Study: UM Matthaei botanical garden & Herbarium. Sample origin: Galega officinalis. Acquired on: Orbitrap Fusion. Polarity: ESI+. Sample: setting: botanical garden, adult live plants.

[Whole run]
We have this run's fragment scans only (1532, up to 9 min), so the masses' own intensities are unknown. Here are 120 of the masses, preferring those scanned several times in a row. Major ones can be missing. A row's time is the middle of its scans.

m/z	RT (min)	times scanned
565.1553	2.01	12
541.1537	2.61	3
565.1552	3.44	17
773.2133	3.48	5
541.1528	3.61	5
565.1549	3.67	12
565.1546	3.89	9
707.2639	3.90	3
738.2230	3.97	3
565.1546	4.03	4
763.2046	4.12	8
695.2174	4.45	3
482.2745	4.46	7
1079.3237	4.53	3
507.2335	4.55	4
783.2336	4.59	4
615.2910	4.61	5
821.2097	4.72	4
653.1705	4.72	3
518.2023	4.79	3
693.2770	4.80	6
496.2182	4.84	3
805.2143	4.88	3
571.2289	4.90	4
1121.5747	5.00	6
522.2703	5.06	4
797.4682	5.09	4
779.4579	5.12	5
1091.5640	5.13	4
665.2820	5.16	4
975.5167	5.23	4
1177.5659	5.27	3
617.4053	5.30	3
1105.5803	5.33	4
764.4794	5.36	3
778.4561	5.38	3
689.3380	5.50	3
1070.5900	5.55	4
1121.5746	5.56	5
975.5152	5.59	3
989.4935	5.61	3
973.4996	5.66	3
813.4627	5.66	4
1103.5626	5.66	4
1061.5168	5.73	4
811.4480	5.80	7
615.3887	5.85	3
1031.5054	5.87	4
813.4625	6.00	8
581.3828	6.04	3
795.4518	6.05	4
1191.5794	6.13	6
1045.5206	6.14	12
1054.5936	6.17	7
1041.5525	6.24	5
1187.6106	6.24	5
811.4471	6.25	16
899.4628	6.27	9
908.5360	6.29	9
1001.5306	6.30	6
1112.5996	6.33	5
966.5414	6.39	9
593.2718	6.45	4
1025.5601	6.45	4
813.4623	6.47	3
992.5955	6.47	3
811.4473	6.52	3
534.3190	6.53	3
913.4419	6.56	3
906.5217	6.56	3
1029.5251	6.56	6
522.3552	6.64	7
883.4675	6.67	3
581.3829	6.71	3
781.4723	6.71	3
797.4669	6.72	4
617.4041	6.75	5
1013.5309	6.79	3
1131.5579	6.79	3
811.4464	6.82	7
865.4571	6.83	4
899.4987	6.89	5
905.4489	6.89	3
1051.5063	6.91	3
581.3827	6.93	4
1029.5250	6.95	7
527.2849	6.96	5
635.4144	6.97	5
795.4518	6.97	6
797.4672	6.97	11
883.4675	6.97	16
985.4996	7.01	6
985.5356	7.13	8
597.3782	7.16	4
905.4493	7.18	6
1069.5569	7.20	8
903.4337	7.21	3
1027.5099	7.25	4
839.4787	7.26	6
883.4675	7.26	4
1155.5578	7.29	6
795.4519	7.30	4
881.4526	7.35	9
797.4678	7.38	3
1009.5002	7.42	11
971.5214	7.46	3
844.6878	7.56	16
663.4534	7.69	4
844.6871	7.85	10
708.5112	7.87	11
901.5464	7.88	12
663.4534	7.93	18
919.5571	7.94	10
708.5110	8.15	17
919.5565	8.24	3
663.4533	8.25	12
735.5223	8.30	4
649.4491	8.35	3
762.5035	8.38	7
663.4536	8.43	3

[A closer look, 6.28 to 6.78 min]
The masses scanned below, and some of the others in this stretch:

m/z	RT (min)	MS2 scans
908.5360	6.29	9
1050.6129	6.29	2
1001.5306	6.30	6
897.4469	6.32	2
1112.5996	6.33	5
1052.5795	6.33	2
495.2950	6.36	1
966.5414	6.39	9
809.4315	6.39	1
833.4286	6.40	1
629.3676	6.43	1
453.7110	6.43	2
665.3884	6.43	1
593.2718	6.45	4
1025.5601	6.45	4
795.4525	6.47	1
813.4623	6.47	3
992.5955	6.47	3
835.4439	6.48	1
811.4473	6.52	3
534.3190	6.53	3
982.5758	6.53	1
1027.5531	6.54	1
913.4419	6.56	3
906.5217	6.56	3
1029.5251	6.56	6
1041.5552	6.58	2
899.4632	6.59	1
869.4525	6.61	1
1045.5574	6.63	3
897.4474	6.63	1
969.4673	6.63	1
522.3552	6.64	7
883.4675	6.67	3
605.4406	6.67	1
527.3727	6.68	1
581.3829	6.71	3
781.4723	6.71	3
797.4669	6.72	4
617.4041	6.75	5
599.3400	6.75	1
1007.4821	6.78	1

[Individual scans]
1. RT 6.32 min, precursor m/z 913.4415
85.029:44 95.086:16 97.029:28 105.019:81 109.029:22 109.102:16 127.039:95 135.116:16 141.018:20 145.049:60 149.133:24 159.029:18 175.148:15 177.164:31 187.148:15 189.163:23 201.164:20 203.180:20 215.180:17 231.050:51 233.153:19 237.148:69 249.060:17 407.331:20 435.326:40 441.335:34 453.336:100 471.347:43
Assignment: The ion is C45H69O19+.
Peak formulas, by exact mass: 85.029 C4H5O2+ | 95.086 C7H11+ | 97.029 C5H5O2+ | 105.019 C3H5O4+ | 109.029 C6H5O2+ | 109.102 C8H13+ | 127.039 C6H7O3+ | 135.116 C10H15+ | 141.018 C6H5O4+ | 145.049 C6H9O4+ | 159.029 C6H7O5+ | 175.148 C13H19+ | 177.164 C13H21+ | 187.148 C14H19+ | 189.163 C14H21+ | 201.164 C15H21+ | 203.180 C15H23+ | 215.180 C16H23+ | 231.050 C9H11O7+ | 233.153 C15H21O2+ | 237.148 C14H21O3+ | 407.331 C29H43O+ | 435.326 C30H43O2+ | 441.335 C29H45O3+ | 453.336 C30H45O3+ | 471.347 C30H47O4+

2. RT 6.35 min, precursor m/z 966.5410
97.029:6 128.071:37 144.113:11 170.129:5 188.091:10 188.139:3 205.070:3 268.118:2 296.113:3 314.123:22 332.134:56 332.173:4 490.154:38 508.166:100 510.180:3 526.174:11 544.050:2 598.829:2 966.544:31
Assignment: Ion formula probably C50H80NO17+.
Peak formulas, by exact mass: 97.029 C5H5O2+ | 128.071 C6H10NO2+ | 188.091 C8H14NO4+ | 314.123 C14H20NO7+ | 332.134 C14H22NO8+ | 508.166 C20H30NO14+ | 966.544 C50H80NO17+ (precursor)

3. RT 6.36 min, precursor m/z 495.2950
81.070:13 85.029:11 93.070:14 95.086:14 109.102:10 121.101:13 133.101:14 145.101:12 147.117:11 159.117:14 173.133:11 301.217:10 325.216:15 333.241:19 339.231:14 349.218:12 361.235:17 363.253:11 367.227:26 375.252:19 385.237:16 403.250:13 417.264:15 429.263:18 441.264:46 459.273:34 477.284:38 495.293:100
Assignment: Mass differences fit H2O to 477.284, 3 H2O to 441.264, C5H8O4 to 363.253. Small ions: 173.133 C13H17+, 159.117 C12H15+, 147.117 C11H15+, 145.101 C11H13+, 133.101 C10H13+, 121.101 C9H13+, 109.102 C8H13+, 95.086 C7H11+, 93.070 C7H9+, 85.029 C4H5O2+, 81.070 C6H9+. No formula scored well. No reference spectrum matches.

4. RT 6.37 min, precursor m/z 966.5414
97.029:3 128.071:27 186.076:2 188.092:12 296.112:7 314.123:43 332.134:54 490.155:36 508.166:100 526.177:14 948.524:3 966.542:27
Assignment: Ion formula probably C50H80NO17+.
Peak formulas, by exact mass: 128.071 C6H10NO2+ | 188.092 C8H14NO4+ | 296.112 C14H18NO6+ | 314.123 C14H20NO7+ | 332.134 C14H22NO8+ | 490.155 C20H28NO13+ | 508.166 C20H30NO14+ | 966.542 C50H80NO17+ (precursor)

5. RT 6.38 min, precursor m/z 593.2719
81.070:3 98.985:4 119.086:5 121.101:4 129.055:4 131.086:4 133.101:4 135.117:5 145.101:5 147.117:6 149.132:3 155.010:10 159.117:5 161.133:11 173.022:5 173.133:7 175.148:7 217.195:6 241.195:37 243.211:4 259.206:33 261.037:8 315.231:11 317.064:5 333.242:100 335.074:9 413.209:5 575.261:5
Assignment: Probably LPI 18:4, C27H45O12P, as [M+H]+.
Peak formulas, by exact mass: 119.086 C9H11+ | 121.101 C9H13+ | 131.086 C10H11+ | 133.101 C10H13+ | 135.117 C10H15+ | 145.101 C11H13+ | 147.117 C11H15+ | 155.010 C3H8O5P+ | 159.117 C12H15+ | 161.133 C12H17+ | 173.022 C3H10O6P+ | 173.133 C13H17+ | 175.148 C13H19+ | 217.195 C16H25+ | 241.195 C18H25+ | 243.211 C18H27+ | 259.206 C18H27O+ | 261.037 C6H14O9P+ | 315.231 C21H31O2+ | 317.064 C9H18O10P+ | 333.242 C21H33O3+ | 335.074 C9H20O11P+ | 413.209 C21H34O6P+ | 575.261 C27H44O11P+ loss of H2O

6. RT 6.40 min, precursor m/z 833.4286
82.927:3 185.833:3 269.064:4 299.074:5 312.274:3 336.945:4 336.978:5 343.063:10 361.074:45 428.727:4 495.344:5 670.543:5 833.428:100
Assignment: Likely formula C42H66O15 ([M+Na]+, ion C42H66NaO15+).
Ranked candidates for C42H66O15 [M+Na]+: CC1(C)CCC2(C(=O)O)CCC3(C)C(=CCC4C5(C)CCC(OC6OC(C(=O)O)C(O)C(O)C6OC6OC(CO)C(O)C(O)C6O)C(C)(CO)C5CCC43C)C2C1 0.14 | Azukisaponin III, CC1(C(=O)O)CCC2(C)CCC3(C)C(=CCC4C5(C)CCC(OC6OC(C(=O)O)C(O)C(O)C6OC6OC(CO)C(O)C(O)C6O)C(C)(CO)C5CCC43C)C2C1 0.12 | CC1(C)CCC2(C(=O)O)C(O)CC3(C)C(=CCC4C5(C)CCC(OC6OC(C(=O)O)C(O)(C7OC(CO)C(O)C(O)C7O)C(O)C6O)C(C)(C)C5CCC43C)C2C1 0.04 | something else 0.70
Peak formulas, by exact mass: 269.064 C10H14NaO7+ | 299.074 C11H16NaO8+ | 343.063 C12H16NaO10+ | 361.074 C12H18NaO11+ | 495.344 C30H48NaO4+ | 833.428 C42H66NaO15+ (precursor)

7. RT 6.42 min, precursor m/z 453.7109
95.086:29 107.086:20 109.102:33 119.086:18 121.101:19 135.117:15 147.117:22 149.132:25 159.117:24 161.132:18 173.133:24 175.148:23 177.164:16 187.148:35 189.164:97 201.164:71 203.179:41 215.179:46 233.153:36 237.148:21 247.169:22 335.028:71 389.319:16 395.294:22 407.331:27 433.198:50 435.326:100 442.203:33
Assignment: Small ions: 173.133 C13H17+, 161.132 C12H17+, 159.117 C12H15+, 147.117 C11H15+, 135.117 C10H15+, 121.101 C9H13+, 119.086 C9H11+, 109.102 C8H13+, 107.086 C8H11+, 95.086 C7H11+. No formula scored well. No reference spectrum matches.

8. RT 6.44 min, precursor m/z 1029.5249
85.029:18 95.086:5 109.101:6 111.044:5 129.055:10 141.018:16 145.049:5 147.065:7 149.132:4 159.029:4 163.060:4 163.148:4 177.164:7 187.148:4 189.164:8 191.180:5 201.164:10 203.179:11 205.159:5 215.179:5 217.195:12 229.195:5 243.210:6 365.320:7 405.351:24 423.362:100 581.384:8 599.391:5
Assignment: Likely Pisumsaponin I, CC1OC(OC2C(OC3C(OC4CCC5(C)C(CCC6(C)C5CC=C5C7CC(C)(C)CC(OC(=O)CC(=O)O)C7(C)CCC56C)C4(C)CO)OC(C(=O)O)C(O)C3O)OC(CO)C(O)C2O)C(O)C(O)C1O or a close isomer (C51H80O21, [M+H]+). Class: Prenol lipids.
Ranked candidates for C51H80O21 [M+H]+: Pisumsaponin I, CC1OC(OC2C(OC3C(OC4CCC5(C)C(CCC6(C)C5CC=C5C7CC(C)(C)CC(OC(=O)CC(=O)O)C7(C)CCC56C)C4(C)CO)OC(C(=O)O)C(O)C3O)OC(CO)C(O)C2O)C(O)C(O)C1O 0.08 | 3-(4'O-Malonyl)Rha(1-2)Gal(1-2)GluA-Soyasaponenol B( NMR), CC1OC(OC2C(OC3C(OC4CCC5(C)C(CCC6(C)C5CC=C5C7CC(C)(C)CC(O)C7(C)CCC56C)C4(C)CO)OC(C(=O)O)C(O)C3O)OC(CO)C(O)C2O)C(O)C(O)C1OC(=O)CC(=O)O 0.06 | something else 0.86
Peak formulas, by exact mass: 85.029 C4H5O2+ | 95.086 C7H11+ | 109.101 C8H13+ | 111.044 C6H7O2+ | 129.055 C6H9O3+ | 141.018 C6H5O4+ | 145.049 C6H9O4+ | 147.065 C6H11O4+ | 159.029 C6H7O5+ | 163.060 C6H11O5+ | 177.164 C13H21+ | 189.164 C14H21+ | 191.180 C14H23+ | 201.164 C15H21+ | 203.179 C15H23+ | 205.159 C14H21O+ | 215.179 C16H23+ | 217.195 C16H25+ | 229.195 C17H25+ | 243.210 C18H27+ | 365.320 C27H41+ | 405.351 C30H45+ | 423.362 C30H47O+ | 581.384 C36H53O6+

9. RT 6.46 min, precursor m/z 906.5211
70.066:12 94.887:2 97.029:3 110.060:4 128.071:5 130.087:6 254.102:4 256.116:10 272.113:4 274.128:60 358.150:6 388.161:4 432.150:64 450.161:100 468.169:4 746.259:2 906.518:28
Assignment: Small ions: 130.087 C6H12NO2+, 128.071 C6H10NO2+, 70.066 C4H8N+. No formula scored well. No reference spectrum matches.

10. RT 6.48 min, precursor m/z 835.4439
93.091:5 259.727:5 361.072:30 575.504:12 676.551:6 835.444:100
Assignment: The ion is C42H68NaO15+.
Peak formulas, by exact mass: 361.072 C21H13O6+ | 835.444 C42H68NaO15+ (precursor)

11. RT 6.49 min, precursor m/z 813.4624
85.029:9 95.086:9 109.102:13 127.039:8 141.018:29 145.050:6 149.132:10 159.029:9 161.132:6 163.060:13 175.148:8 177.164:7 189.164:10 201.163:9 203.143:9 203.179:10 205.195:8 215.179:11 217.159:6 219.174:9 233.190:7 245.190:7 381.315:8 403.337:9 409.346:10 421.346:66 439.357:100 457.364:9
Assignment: Tentatively Kudzusaponin SA1, CC1(C)CC2C3=CCC4C5(C)CCC(OC6OC(C(=O)O)C(O)C(O)C6OC6OC(CO)C(O)C(O)C6O)C(C)(CO)C5CCC4(C)C3(C)CCC2(C)C(O)C1O or a related isomer (C42H68O15, [M+H]+).
Ranked candidates for C42H68O15 [M+H]+: Kudzusaponin SA1, CC1(C)CC2C3=CCC4C5(C)CCC(OC6OC(C(=O)O)C(O)C(O)C6OC6OC(CO)C(O)C(O)C6O)C(C)(CO)C5CCC4(C)C3(C)CCC2(C)C(O)C1O 0.16 | something else 0.84
Peak formulas, by exact mass: 85.029 C4H5O2+ | 95.086 C7H11+ | 109.102 C8H13+ | 127.039 C6H7O3+ | 141.018 C6H5O4+ | 145.050 C6H9O4+ | 159.029 C6H7O5+ | 161.132 C12H17+ | 163.060 C6H11O5+ | 175.148 C13H19+ | 177.164 C13H21+ | 189.164 C14H21+ | 201.163 C15H21+ | 203.143 C14H19O+ | 203.179 C15H23+ | 205.195 C15H25+ | 215.179 C16H23+ | 217.159 C15H21O+ | 219.174 C15H23O+ | 233.190 C16H25O+ | 245.190 C17H25O+ | 381.315 C27H41O+ | 403.337 C30H43+ | 409.346 C29H45O+ | 421.346 C30H45O+ | 439.357 C30H47O2+

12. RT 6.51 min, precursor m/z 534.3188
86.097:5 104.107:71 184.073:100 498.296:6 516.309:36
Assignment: Probably PC 18:2, C26H48NO8P, as [M+H]+.
Peak formulas, by exact mass: 86.097 C5H12N+ | 104.107 C5H14NO+ | 184.073 C5H15NO4P+ | 516.309 C26H47NO7P+ loss of H2O

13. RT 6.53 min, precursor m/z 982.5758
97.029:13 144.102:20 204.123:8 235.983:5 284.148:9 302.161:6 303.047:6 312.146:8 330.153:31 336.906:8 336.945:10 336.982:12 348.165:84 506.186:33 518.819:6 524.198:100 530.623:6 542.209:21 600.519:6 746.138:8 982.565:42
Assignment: Small ions: 144.102 C7H14NO2+, 97.029 C5H5O2+. No formula scored well. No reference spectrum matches.

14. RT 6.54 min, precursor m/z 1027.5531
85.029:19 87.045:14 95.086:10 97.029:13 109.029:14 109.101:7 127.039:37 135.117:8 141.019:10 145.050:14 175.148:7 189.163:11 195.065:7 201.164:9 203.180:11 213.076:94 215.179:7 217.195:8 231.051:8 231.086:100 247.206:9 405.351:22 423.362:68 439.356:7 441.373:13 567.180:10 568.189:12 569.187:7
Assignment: Small ions: 141.019 C6H5O4+, 135.117 C10H15+, 127.039 C6H7O3+, 109.101 C8H13+, 109.029 C6H5O2+, 97.029 C5H5O2+, 95.086 C7H11+, 87.045 C4H7O2+, 85.029 C4H5O2+. No formula scored well. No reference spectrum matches.

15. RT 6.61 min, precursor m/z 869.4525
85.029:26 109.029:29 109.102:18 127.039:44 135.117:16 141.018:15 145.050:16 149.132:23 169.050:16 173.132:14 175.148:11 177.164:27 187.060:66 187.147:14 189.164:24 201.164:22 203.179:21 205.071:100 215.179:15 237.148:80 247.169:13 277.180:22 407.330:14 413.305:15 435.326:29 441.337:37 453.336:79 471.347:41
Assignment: Likely formula C44H68O17 ([M+H]+, ion C44H69O17+).
Peak formulas, by exact mass: 85.029 C4H5O2+ | 109.029 C6H5O2+ | 109.102 C8H13+ | 127.039 C6H7O3+ | 135.117 C10H15+ | 141.018 C6H5O4+ | 145.050 C6H9O4+ | 169.050 C8H9O4+ | 173.132 C13H17+ | 175.148 C13H19+ | 177.164 C13H21+ | 187.060 C8H11O5+ | 187.147 C14H19+ | 189.164 C14H21+ | 201.164 C15H21+ | 203.179 C15H23+ | 205.071 C8H13O6+ | 215.179 C16H23+ | 237.148 C14H21O3+ | 247.169 C16H23O2+ | 277.180 C17H25O3+ | 407.330 C29H43O+ | 413.305 C27H41O3+ | 435.326 C30H43O2+ | 441.337 C29H45O3+ | 453.336 C30H45O3+ | 471.347 C30H47O4+

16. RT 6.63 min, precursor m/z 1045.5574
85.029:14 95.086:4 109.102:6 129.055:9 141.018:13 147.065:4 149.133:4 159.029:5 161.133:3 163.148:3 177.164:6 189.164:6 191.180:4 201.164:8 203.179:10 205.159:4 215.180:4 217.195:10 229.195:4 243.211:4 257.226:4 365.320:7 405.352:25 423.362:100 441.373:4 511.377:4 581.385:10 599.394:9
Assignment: Likely formula C52H84O21 ([M+H]+, ion C52H85O21+).
Peak formulas, by exact mass: 85.029 C4H5O2+ | 109.102 C8H13+ | 129.055 C6H9O3+ | 141.018 C6H5O4+ | 147.065 C6H11O4+ | 159.029 C6H7O5+ | 177.164 C13H21+ | 189.164 C14H21+ | 201.164 C15H21+ | 203.179 C15H23+ | 215.180 C16H23+ | 217.195 C16H25+ | 243.211 C18H27+ | 365.320 C27H41+ | 405.352 C30H45+ | 423.362 C30H47O+ | 441.373 C30H49O2+ | 511.377 C33H51O4+ | 581.385 C36H53O6+ | 599.394 C36H55O7+

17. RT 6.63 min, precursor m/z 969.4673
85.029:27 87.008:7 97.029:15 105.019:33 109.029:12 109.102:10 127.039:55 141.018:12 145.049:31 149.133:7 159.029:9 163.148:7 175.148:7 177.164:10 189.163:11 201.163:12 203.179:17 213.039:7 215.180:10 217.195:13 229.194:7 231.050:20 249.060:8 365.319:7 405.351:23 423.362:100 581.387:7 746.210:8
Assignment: Ion formula probably C48H73O20+.
Peak formulas, by exact mass: 85.029 C4H5O2+ | 87.008 C3H3O3+ | 97.029 C5H5O2+ | 105.019 C3H5O4+ | 109.029 C6H5O2+ | 109.102 C8H13+ | 127.039 C6H7O3+ | 141.018 C6H5O4+ | 145.049 C6H9O4+ | 159.029 C6H7O5+ | 163.148 C12H19+ | 175.148 C13H19+ | 177.164 C13H21+ | 189.163 C14H21+ | 201.163 C15H21+ | 203.179 C15H23+ | 213.039 C9H9O6+ | 215.180 C16H23+ | 217.195 C16H25+ | 231.050 C9H11O7+ | 249.060 C9H13O8+ | 365.319 C27H41+ | 405.351 C30H45+ | 423.362 C30H47O+ | 581.387 C36H53O6+

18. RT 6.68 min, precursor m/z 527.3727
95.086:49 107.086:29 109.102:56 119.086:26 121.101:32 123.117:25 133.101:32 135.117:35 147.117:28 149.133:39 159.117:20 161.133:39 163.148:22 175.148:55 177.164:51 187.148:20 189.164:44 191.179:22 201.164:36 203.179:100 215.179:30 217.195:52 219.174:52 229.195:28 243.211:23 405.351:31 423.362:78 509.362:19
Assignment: The ion is C33H51O5+.
Peak formulas, by exact mass: 95.086 C7H11+ | 107.086 C8H11+ | 109.102 C8H13+ | 119.086 C9H11+ | 121.101 C9H13+ | 123.117 C9H15+ | 133.101 C10H13+ | 135.117 C10H15+ | 147.117 C11H15+ | 159.117 C12H15+ | 161.133 C12H17+ | 163.148 C12H19+ | 175.148 C13H19+ | 177.164 C13H21+ | 187.148 C14H19+ | 189.164 C14H21+ | 191.179 C14H23+ | 201.164 C15H21+ | 203.179 C15H23+ | 215.179 C16H23+ | 217.195 C16H25+ | 219.174 C15H23O+ | 229.195 C17H25+ | 243.211 C18H27+ | 405.351 C30H45+ | 423.362 C30H47O+ | 509.362 C33H49O4+ loss of H2O

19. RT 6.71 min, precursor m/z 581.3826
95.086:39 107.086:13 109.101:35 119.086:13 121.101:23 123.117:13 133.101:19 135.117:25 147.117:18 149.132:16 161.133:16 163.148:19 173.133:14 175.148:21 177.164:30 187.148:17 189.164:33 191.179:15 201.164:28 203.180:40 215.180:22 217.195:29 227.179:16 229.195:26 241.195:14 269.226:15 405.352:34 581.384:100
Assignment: Ion formula probably C36H53O6+.
Peak formulas, by exact mass: 95.086 C7H11+ | 107.086 C8H11+ | 109.101 C8H13+ | 119.086 C9H11+ | 121.101 C9H13+ | 123.117 C9H15+ | 133.101 C10H13+ | 135.117 C10H15+ | 147.117 C11H15+ | 161.133 C12H17+ | 163.148 C12H19+ | 173.133 C13H17+ | 175.148 C13H19+ | 177.164 C13H21+ | 187.148 C14H19+ | 189.164 C14H21+ | 191.179 C14H23+ | 201.164 C15H21+ | 203.180 C15H23+ | 215.180 C16H23+ | 217.195 C16H25+ | 227.179 C17H23+ | 229.195 C17H25+ | 241.195 C18H25+ | 269.226 C20H29+ | 405.352 C30H45+ | 581.384 C36H53O6+ (precursor)

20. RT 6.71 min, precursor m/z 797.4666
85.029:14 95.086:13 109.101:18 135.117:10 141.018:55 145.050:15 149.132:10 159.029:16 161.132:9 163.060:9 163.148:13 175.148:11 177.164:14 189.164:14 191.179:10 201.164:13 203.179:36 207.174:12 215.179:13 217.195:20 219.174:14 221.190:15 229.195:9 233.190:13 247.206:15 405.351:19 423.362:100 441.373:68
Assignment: Tentatively Soyasaponin III, CC1(C)CC(O)C2(C)CCC3(C)C(=CCC4C5(C)CCC(OC6OC(C(=O)O)C(O)C(O)C6OC6OC(CO)C(O)C(O)C6O)C(C)(CO)C5CCC43C)C2C1 or a related isomer (C42H68O14, [M+H]+).
Ranked candidates for C42H68O14 [M+H]+: Soyasaponin III, CC1(C)CC(O)C2(C)CCC3(C)C(=CCC4C5(C)CCC(OC6OC(C(=O)O)C(O)C(O)C6OC6OC(CO)C(O)C(O)C6O)C(C)(CO)C5CCC43C)C2C1 0.29 | something else 0.71
Peak formulas, by exact mass: 85.029 C4H5O2+ | 95.086 C7H11+ | 109.101 C8H13+ | 135.117 C10H15+ | 141.018 C6H5O4+ | 145.050 C6H9O4+ | 159.029 C6H7O5+ | 161.132 C12H17+ | 163.060 C6H11O5+ | 163.148 C12H19+ | 175.148 C13H19+ | 177.164 C13H21+ | 189.164 C14H21+ | 191.179 C14H23+ | 201.164 C15H21+ | 203.179 C15H23+ | 207.174 C14H23O+ | 215.179 C16H23+ | 217.195 C16H25+ | 219.174 C15H23O+ | 221.190 C15H25O+ | 229.195 C17H25+ | 233.190 C16H25O+ | 247.206 C17H27O+ | 405.351 C30H45+ | 423.362 C30H47O+ | 441.373 C30H49O2+

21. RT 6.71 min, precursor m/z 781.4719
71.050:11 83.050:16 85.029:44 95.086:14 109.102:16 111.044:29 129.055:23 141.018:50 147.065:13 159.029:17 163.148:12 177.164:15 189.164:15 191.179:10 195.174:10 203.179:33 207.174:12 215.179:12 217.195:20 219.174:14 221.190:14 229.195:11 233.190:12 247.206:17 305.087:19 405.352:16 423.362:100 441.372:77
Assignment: Likely formula C42H68O13 ([M+H]+, ion C42H69O13+).
Peak formulas, by exact mass: 71.050 C4H7O+ | 83.050 C5H7O+ | 85.029 C4H5O2+ | 95.086 C7H11+ | 109.102 C8H13+ | 111.044 C6H7O2+ | 129.055 C6H9O3+ | 141.018 C6H5O4+ | 147.065 C6H11O4+ | 159.029 C6H7O5+ | 163.148 C12H19+ | 177.164 C13H21+ | 189.164 C14H21+ | 191.179 C14H23+ | 195.174 C13H23O+ | 203.179 C15H23+ | 207.174 C14H23O+ | 215.179 C16H23+ | 217.195 C16H25+ | 219.174 C15H23O+ | 221.190 C15H25O+ | 229.195 C17H25+ | 233.190 C16H25O+ | 247.206 C17H27O+ | 305.087 C12H17O9+ | 405.352 C30H45+ | 423.362 C30H47O+ | 441.372 C30H49O2+

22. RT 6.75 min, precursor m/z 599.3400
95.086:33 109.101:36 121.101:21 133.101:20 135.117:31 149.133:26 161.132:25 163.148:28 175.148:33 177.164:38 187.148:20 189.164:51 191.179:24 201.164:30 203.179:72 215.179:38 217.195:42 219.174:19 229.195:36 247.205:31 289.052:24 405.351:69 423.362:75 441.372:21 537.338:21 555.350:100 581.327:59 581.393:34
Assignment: Mass differences fit CO2 to 555.350. Small ions: 163.148 C12H19+, 161.132 C12H17+, 135.117 C10H15+, 133.101 C10H13+, 121.101 C9H13+, 109.101 C8H13+, 95.086 C7H11+. Ranked ion formulas (unconfirmed): C29H52NaO11+, score 0.44; C35H51O6S+, score 0.11. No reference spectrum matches.

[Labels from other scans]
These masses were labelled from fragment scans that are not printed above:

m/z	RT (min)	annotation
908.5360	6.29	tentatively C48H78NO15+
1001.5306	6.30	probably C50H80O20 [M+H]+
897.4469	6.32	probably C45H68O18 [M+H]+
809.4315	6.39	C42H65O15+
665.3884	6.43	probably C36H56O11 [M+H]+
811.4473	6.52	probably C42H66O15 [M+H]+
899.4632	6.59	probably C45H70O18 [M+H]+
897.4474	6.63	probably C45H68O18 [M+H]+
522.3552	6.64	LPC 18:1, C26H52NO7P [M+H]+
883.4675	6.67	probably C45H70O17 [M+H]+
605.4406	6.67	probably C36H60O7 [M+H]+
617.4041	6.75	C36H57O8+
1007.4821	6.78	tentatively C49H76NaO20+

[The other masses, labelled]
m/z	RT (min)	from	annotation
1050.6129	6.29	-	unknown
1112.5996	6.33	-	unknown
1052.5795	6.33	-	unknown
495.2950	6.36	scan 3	unknown
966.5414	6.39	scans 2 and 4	tentatively C50H80NO17+
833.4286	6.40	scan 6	probably C42H66O15 [M+Na]+
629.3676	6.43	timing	probably [M+H-2H2O]+ of the molecule that gives 665.3884 (C36H56O11)
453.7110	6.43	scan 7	unknown
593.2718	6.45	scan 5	likely LPI 18:4, C27H45O12P [M+H]+
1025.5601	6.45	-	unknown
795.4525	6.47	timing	probably [M+H-H2O]+ of the molecule that gives 813.4623 (tentatively Kudzusaponin SA1 or an isomer)
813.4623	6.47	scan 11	tentatively Kudzusaponin SA1 or an isomer, C42H68O15 [M+H]+
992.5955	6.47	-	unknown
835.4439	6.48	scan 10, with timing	probably [M+Na]+ of the molecule that gives 813.4623 (tentatively Kudzusaponin SA1 or an isomer)
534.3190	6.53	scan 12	likely PC 18:2, C26H48NO8P [M+H]+
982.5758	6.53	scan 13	unknown
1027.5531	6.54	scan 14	unknown
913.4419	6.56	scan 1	C45H69O19+
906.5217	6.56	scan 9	unknown
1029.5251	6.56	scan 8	likely Pisumsaponin I or an isomer, C51H80O21 [M+H]+
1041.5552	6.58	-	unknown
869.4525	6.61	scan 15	probably C44H68O17 [M+H]+
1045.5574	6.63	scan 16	probably C52H84O21 [M+H]+
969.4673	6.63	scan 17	tentatively C48H73O20+
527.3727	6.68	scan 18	C33H51O5+
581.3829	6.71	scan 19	tentatively C36H53O6+
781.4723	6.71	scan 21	probably C42H68O13 [M+H]+
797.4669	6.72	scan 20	tentatively Soyasaponin III or an isomer, C42H68O14 [M+H]+
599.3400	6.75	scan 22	unknown

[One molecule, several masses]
- At 6.43 min, 2 masses probably come from one molecule, C36H56O11: 665.3884 [M+H]+ and 629.3676 [M+H-2H2O]+.
- At 6.47 min, 3 masses probably come from one molecule, tentatively Kudzusaponin SA1 or an isomer (C42H68O15): 813.4623 [M+H]+, 835.4439 [M+Na]+ and 795.4525 [M+H-H2O]+.